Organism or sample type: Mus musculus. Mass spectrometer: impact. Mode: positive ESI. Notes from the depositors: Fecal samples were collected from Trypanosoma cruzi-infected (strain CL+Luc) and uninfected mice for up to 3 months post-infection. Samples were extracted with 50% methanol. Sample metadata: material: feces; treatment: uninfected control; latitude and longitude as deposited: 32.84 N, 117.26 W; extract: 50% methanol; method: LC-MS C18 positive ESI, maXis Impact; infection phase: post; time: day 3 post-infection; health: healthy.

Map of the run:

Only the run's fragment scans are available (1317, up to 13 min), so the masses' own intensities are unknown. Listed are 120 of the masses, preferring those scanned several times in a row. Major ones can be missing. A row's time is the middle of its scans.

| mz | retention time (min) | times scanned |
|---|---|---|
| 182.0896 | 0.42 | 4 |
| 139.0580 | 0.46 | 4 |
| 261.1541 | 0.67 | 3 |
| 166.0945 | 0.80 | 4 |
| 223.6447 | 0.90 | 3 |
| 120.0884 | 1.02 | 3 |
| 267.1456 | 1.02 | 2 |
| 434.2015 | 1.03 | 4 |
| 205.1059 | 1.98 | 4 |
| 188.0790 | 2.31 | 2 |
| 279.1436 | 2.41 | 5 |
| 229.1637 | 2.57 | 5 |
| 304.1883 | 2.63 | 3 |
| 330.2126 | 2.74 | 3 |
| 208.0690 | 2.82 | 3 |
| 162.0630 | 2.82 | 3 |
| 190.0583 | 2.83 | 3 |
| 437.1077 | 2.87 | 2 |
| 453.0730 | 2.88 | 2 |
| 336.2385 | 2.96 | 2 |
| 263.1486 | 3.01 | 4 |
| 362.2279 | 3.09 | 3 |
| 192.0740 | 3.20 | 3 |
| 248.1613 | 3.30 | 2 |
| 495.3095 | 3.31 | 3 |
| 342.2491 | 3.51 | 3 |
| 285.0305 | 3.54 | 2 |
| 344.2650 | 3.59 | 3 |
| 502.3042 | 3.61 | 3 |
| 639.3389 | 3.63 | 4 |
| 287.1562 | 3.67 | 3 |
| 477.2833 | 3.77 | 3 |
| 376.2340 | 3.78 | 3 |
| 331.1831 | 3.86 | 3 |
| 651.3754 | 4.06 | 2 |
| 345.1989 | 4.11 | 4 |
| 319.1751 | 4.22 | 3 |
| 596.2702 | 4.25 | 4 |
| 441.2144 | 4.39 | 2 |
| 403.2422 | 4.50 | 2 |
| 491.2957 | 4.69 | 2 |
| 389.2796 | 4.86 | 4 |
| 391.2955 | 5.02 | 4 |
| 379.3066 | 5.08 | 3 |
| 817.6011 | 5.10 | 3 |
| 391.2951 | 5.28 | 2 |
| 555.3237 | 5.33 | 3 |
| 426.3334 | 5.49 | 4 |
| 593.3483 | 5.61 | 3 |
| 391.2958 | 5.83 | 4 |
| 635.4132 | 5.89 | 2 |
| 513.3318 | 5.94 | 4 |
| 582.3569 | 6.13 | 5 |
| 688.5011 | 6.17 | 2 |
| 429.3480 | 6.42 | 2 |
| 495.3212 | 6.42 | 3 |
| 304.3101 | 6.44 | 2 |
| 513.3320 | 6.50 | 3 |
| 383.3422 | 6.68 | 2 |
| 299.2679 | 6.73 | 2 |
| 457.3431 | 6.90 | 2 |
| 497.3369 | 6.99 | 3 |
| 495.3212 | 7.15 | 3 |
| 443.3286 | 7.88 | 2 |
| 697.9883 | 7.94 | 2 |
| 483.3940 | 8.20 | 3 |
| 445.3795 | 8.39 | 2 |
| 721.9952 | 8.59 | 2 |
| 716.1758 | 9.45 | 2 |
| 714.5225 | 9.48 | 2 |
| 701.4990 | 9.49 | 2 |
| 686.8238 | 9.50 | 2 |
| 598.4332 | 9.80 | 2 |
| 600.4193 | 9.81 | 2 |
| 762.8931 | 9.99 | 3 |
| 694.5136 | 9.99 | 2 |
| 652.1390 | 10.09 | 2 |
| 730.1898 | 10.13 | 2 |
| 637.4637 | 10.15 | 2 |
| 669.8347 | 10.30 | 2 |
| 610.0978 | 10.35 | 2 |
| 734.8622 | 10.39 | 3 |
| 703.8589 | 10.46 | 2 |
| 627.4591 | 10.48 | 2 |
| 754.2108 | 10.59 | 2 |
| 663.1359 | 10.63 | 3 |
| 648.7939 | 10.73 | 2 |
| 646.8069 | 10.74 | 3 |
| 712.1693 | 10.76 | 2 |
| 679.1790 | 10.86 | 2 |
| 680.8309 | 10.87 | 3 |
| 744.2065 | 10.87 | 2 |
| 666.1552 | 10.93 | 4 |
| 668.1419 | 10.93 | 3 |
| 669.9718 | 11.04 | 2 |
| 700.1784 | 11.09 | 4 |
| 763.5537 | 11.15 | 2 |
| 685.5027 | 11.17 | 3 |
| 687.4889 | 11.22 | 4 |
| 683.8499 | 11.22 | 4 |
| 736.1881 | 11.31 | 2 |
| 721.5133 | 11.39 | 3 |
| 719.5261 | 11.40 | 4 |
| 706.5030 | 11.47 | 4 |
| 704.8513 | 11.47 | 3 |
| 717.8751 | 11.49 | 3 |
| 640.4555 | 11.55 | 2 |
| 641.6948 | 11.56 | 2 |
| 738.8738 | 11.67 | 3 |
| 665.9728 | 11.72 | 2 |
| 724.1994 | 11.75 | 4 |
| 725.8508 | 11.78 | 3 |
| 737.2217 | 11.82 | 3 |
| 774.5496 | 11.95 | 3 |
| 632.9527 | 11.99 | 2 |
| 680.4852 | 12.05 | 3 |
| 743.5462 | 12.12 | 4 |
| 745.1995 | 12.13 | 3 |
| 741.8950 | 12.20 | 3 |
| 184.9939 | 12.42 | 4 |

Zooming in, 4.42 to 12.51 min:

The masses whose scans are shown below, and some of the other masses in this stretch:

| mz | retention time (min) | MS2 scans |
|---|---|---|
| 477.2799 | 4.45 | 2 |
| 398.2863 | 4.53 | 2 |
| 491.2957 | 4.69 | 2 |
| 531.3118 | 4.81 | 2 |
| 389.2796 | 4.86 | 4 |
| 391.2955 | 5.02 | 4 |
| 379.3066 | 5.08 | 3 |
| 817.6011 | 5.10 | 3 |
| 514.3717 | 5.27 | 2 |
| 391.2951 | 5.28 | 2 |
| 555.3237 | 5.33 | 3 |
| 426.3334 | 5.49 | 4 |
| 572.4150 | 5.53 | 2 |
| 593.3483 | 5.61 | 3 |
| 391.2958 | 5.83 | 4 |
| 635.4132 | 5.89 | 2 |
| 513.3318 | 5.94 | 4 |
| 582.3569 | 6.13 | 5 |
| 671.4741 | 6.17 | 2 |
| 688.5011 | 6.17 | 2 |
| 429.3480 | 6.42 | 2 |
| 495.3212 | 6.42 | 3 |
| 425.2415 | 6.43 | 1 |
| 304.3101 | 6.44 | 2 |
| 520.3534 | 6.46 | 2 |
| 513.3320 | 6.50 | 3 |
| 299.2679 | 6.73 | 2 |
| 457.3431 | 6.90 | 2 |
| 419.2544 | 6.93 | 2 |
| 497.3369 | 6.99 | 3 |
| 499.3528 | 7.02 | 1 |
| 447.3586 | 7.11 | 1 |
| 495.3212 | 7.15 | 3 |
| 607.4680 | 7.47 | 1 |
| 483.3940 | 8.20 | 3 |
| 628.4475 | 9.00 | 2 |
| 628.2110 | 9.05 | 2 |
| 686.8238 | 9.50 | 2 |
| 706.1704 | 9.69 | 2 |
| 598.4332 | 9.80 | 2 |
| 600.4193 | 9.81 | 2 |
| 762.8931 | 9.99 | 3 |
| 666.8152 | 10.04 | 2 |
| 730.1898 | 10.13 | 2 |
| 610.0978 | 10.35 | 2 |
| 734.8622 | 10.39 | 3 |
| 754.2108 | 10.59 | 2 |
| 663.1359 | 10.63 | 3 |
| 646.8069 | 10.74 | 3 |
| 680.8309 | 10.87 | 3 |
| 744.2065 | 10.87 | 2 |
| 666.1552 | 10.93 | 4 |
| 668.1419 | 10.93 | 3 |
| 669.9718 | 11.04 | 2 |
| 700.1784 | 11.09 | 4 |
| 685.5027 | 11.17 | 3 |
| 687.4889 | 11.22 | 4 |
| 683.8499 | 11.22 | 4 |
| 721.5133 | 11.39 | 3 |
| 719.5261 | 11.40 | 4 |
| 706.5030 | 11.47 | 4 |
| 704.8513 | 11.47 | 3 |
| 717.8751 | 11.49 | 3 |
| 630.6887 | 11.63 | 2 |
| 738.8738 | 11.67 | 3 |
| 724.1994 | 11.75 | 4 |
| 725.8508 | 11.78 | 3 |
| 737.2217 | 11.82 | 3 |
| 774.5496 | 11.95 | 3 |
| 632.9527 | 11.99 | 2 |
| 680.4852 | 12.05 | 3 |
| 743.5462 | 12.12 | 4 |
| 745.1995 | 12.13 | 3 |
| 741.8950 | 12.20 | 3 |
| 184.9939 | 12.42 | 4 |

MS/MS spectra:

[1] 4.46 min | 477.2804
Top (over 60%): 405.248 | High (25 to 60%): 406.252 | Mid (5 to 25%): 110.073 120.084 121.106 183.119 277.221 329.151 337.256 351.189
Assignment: Formula candidates: C26H41N2O4S+ 0.13.

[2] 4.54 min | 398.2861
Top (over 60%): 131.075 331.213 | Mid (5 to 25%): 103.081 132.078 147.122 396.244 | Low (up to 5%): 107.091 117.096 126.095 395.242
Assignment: Formula candidates: C21H40N3O2S+ 0.11.

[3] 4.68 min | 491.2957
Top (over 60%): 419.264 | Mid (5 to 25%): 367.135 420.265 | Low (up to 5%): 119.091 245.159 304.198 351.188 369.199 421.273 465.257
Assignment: Formula candidates: C27H43N2O4S+ 0.09.

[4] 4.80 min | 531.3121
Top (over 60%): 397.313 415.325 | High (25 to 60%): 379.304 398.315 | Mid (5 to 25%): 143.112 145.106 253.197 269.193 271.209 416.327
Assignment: Best ion formula, uncertain: C27H48O8P+. This scan alone may not settle the call.

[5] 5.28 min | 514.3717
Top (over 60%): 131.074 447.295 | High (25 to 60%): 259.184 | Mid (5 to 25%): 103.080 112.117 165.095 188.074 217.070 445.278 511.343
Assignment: Best ion formula, uncertain: C28H52NO7+.

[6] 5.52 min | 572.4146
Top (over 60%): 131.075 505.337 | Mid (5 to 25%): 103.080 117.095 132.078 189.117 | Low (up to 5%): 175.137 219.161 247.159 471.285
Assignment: Best ion formula, uncertain: C31H58NO8+. The call may need more than this one scan.

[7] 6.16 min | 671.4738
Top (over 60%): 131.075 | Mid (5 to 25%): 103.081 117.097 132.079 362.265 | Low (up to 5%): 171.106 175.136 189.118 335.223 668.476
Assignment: Formula candidates: C34H69N2NaO7P+ 0.09.

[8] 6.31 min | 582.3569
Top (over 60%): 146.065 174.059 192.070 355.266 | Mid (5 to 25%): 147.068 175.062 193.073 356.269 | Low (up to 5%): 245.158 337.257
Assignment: Best ion formula, uncertain: C30H50N3O6S+. What was isolated is the M+2 isotope of that ion.

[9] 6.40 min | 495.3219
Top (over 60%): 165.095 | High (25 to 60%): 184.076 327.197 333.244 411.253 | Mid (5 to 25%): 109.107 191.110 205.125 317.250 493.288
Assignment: Best ion formula, uncertain: C23H48N2O7P+. Another ion of the same compound would help confirm this.

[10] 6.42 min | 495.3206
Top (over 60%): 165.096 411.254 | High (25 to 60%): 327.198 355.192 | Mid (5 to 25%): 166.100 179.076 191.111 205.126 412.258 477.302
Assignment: Best ion formula, uncertain: C23H48N2O7P+. Another ion of the same compound would help confirm this.

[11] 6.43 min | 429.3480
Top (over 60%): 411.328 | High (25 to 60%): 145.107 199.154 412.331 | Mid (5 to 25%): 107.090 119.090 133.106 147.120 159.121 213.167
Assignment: Not annotated.

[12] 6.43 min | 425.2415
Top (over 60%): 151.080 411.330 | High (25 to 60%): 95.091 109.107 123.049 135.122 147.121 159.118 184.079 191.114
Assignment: Low-mass fragments fit 159.118 C12H15+.

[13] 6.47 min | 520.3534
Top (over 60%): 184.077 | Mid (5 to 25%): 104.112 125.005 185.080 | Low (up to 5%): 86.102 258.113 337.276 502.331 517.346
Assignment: Formula candidates: C30H51NO4P+ 0.63. If right, neutral C30H50NO4P, [M+H]+.

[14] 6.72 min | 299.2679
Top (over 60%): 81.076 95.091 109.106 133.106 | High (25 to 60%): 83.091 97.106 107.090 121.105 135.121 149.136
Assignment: Best ion formula, uncertain: C17H35N2O2+. The call may need more than this one scan. Some main peaks are unassigned, so the spectrum may be mixed.

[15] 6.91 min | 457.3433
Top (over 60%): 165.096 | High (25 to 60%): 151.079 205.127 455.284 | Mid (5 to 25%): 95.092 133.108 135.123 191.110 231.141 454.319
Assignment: Unknown.

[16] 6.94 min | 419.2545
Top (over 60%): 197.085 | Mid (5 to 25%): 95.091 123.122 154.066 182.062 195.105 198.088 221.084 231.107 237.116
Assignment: Best ion formula, uncertain: C18H35N4O7+. The call may need more than this one scan.
Assigned peaks:
  m/z 154.066 C11H8N+
  m/z 182.062 C12H8NO+

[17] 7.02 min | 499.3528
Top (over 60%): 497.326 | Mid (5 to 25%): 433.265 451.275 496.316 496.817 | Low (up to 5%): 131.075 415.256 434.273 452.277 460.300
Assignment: Best ion formula, uncertain: C23H52N2O7P+. Another ion of the same compound would help confirm this.

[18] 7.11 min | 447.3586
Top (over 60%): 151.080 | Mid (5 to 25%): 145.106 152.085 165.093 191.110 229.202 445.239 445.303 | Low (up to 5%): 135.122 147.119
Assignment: Best ion formula, uncertain: C27H47N2O3+. Some main peaks are unassigned, so the spectrum may be mixed.

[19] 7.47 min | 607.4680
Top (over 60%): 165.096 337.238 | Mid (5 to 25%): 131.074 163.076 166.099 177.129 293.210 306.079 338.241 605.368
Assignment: Best ion formula, uncertain: C38H64NaO4+. Another ion of the same compound would help confirm this.

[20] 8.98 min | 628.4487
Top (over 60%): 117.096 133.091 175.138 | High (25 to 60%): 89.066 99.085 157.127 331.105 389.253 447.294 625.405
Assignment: Likely siloxane background ion. This scan alone may not settle the call.

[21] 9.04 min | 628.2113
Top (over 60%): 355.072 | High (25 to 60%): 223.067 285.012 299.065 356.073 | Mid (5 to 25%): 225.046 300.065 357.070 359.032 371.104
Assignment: Likely siloxane background ion.

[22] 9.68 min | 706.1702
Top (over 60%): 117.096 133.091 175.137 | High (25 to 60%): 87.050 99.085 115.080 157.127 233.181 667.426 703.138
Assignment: Ion C28H32F3N3O13P+; neutral C28H31F3N3O13P, RDBE 14; structure open.

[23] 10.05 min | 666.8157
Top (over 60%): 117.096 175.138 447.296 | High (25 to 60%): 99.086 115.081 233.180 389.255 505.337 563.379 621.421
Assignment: Likely inorganic or metal-containing ion. This scan alone may not settle the call.

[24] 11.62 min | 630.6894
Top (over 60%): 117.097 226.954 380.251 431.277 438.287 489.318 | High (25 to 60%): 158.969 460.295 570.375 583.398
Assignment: Likely inorganic or metal-containing ion. This scan alone may not settle the call.

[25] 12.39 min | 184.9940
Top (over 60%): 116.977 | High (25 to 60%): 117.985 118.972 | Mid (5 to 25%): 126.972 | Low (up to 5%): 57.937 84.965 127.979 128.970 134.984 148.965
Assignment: Likely inorganic or metal-containing ion.

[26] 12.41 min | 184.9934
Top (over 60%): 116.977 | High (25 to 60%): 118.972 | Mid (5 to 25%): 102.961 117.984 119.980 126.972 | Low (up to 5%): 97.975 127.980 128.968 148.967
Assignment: Likely inorganic or metal-containing ion.

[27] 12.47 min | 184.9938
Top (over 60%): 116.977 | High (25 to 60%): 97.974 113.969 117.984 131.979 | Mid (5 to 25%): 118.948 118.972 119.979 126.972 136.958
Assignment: Likely inorganic or metal-containing ion.

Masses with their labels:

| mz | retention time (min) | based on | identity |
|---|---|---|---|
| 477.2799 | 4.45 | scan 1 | not assigned |
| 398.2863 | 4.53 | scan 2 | not assigned |
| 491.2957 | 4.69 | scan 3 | not assigned |
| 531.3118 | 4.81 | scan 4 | tentatively C27H48O8P+ |
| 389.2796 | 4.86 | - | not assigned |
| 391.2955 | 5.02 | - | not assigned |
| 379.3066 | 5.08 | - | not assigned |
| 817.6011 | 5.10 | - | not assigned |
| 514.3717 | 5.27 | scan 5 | tentatively C28H52NO7+ |
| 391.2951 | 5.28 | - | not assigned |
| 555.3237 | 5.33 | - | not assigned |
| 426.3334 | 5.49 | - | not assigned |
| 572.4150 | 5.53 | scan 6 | tentatively C31H58NO8+ |
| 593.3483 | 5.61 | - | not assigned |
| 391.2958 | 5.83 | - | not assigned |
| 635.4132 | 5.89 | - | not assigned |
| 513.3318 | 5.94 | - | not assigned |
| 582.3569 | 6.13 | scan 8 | perhaps an isotope peak of C30H50N3O6S+ |
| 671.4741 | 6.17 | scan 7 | not assigned |
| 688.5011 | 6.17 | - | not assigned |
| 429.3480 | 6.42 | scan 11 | not assigned |
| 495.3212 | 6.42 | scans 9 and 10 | tentatively C23H48N2O7P+ |
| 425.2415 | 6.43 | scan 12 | not assigned |
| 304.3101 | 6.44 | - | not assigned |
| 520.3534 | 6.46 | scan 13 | not assigned |
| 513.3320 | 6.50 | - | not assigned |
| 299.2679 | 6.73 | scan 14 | tentatively C17H35N2O2+ (the spectrum may be mixed) |
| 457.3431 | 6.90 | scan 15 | not assigned |
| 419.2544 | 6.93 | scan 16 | tentatively C18H35N4O7+ |
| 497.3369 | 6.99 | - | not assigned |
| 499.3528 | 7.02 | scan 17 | tentatively C23H52N2O7P+ |
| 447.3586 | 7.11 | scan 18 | tentatively C27H47N2O3+ (the spectrum may be mixed) |
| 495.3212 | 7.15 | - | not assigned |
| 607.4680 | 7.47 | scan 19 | tentatively C38H64NaO4+ |
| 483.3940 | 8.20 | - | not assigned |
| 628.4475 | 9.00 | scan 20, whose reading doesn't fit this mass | not assigned |
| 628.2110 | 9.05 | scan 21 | probably a siloxane background ion |
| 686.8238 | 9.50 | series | probably a PEG-type polymer or detergent, one of a series 44.026 Da apart in neutral mass |
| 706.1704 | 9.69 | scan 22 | C28H32F3N3O13P+ |
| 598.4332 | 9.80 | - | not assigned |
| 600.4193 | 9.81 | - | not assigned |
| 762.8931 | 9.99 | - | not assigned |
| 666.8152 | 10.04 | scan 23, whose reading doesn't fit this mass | probably a PEG-type polymer or detergent, one of a series 44.026 Da apart in neutral mass |
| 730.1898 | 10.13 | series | probably a PEG-type polymer or detergent, one of a series 44.026 Da apart in neutral mass |
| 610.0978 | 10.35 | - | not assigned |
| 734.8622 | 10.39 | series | probably a PEG-type polymer or detergent, one of a series 44.026 Da apart in neutral mass |
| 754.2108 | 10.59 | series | probably a PEG-type polymer or detergent, one of a series 44.026 Da apart in neutral mass |
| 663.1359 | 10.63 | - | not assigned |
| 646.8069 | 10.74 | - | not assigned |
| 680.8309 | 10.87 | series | probably a PEG-type polymer or detergent, one of a series 44.026 Da apart in neutral mass |
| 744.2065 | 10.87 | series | probably a PEG-type polymer or detergent, one of a series 44.026 Da apart in neutral mass |
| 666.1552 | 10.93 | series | probably a PEG-type polymer or detergent, one of a series 44.026 Da apart in neutral mass |
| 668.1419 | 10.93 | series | probably a PEG-type polymer or detergent, one of a series 44.026 Da apart in neutral mass |
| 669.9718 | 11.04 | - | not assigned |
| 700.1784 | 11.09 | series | probably a PEG-type polymer or detergent, one of a series 44.026 Da apart in neutral mass |
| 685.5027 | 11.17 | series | probably a PEG-type polymer or detergent, one of a series 44.026 Da apart in neutral mass |
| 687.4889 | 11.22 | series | probably a PEG-type polymer or detergent, one of a series 44.026 Da apart in neutral mass |
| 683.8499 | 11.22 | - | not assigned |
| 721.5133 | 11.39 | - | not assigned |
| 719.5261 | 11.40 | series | probably a PEG-type polymer or detergent, one of a series 44.026 Da apart in neutral mass |
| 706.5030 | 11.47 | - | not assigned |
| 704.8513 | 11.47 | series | probably a PEG-type polymer or detergent, one of a series 44.026 Da apart in neutral mass |
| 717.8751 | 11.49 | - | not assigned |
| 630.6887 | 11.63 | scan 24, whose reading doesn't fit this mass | not assigned |
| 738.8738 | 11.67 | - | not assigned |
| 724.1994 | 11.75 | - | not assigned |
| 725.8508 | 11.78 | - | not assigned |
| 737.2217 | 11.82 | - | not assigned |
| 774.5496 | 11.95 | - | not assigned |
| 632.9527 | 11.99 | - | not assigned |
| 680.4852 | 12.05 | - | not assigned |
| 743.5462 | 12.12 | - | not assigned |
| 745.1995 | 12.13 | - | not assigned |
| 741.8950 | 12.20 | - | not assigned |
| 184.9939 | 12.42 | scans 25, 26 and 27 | probably an inorganic or metal-containing ion |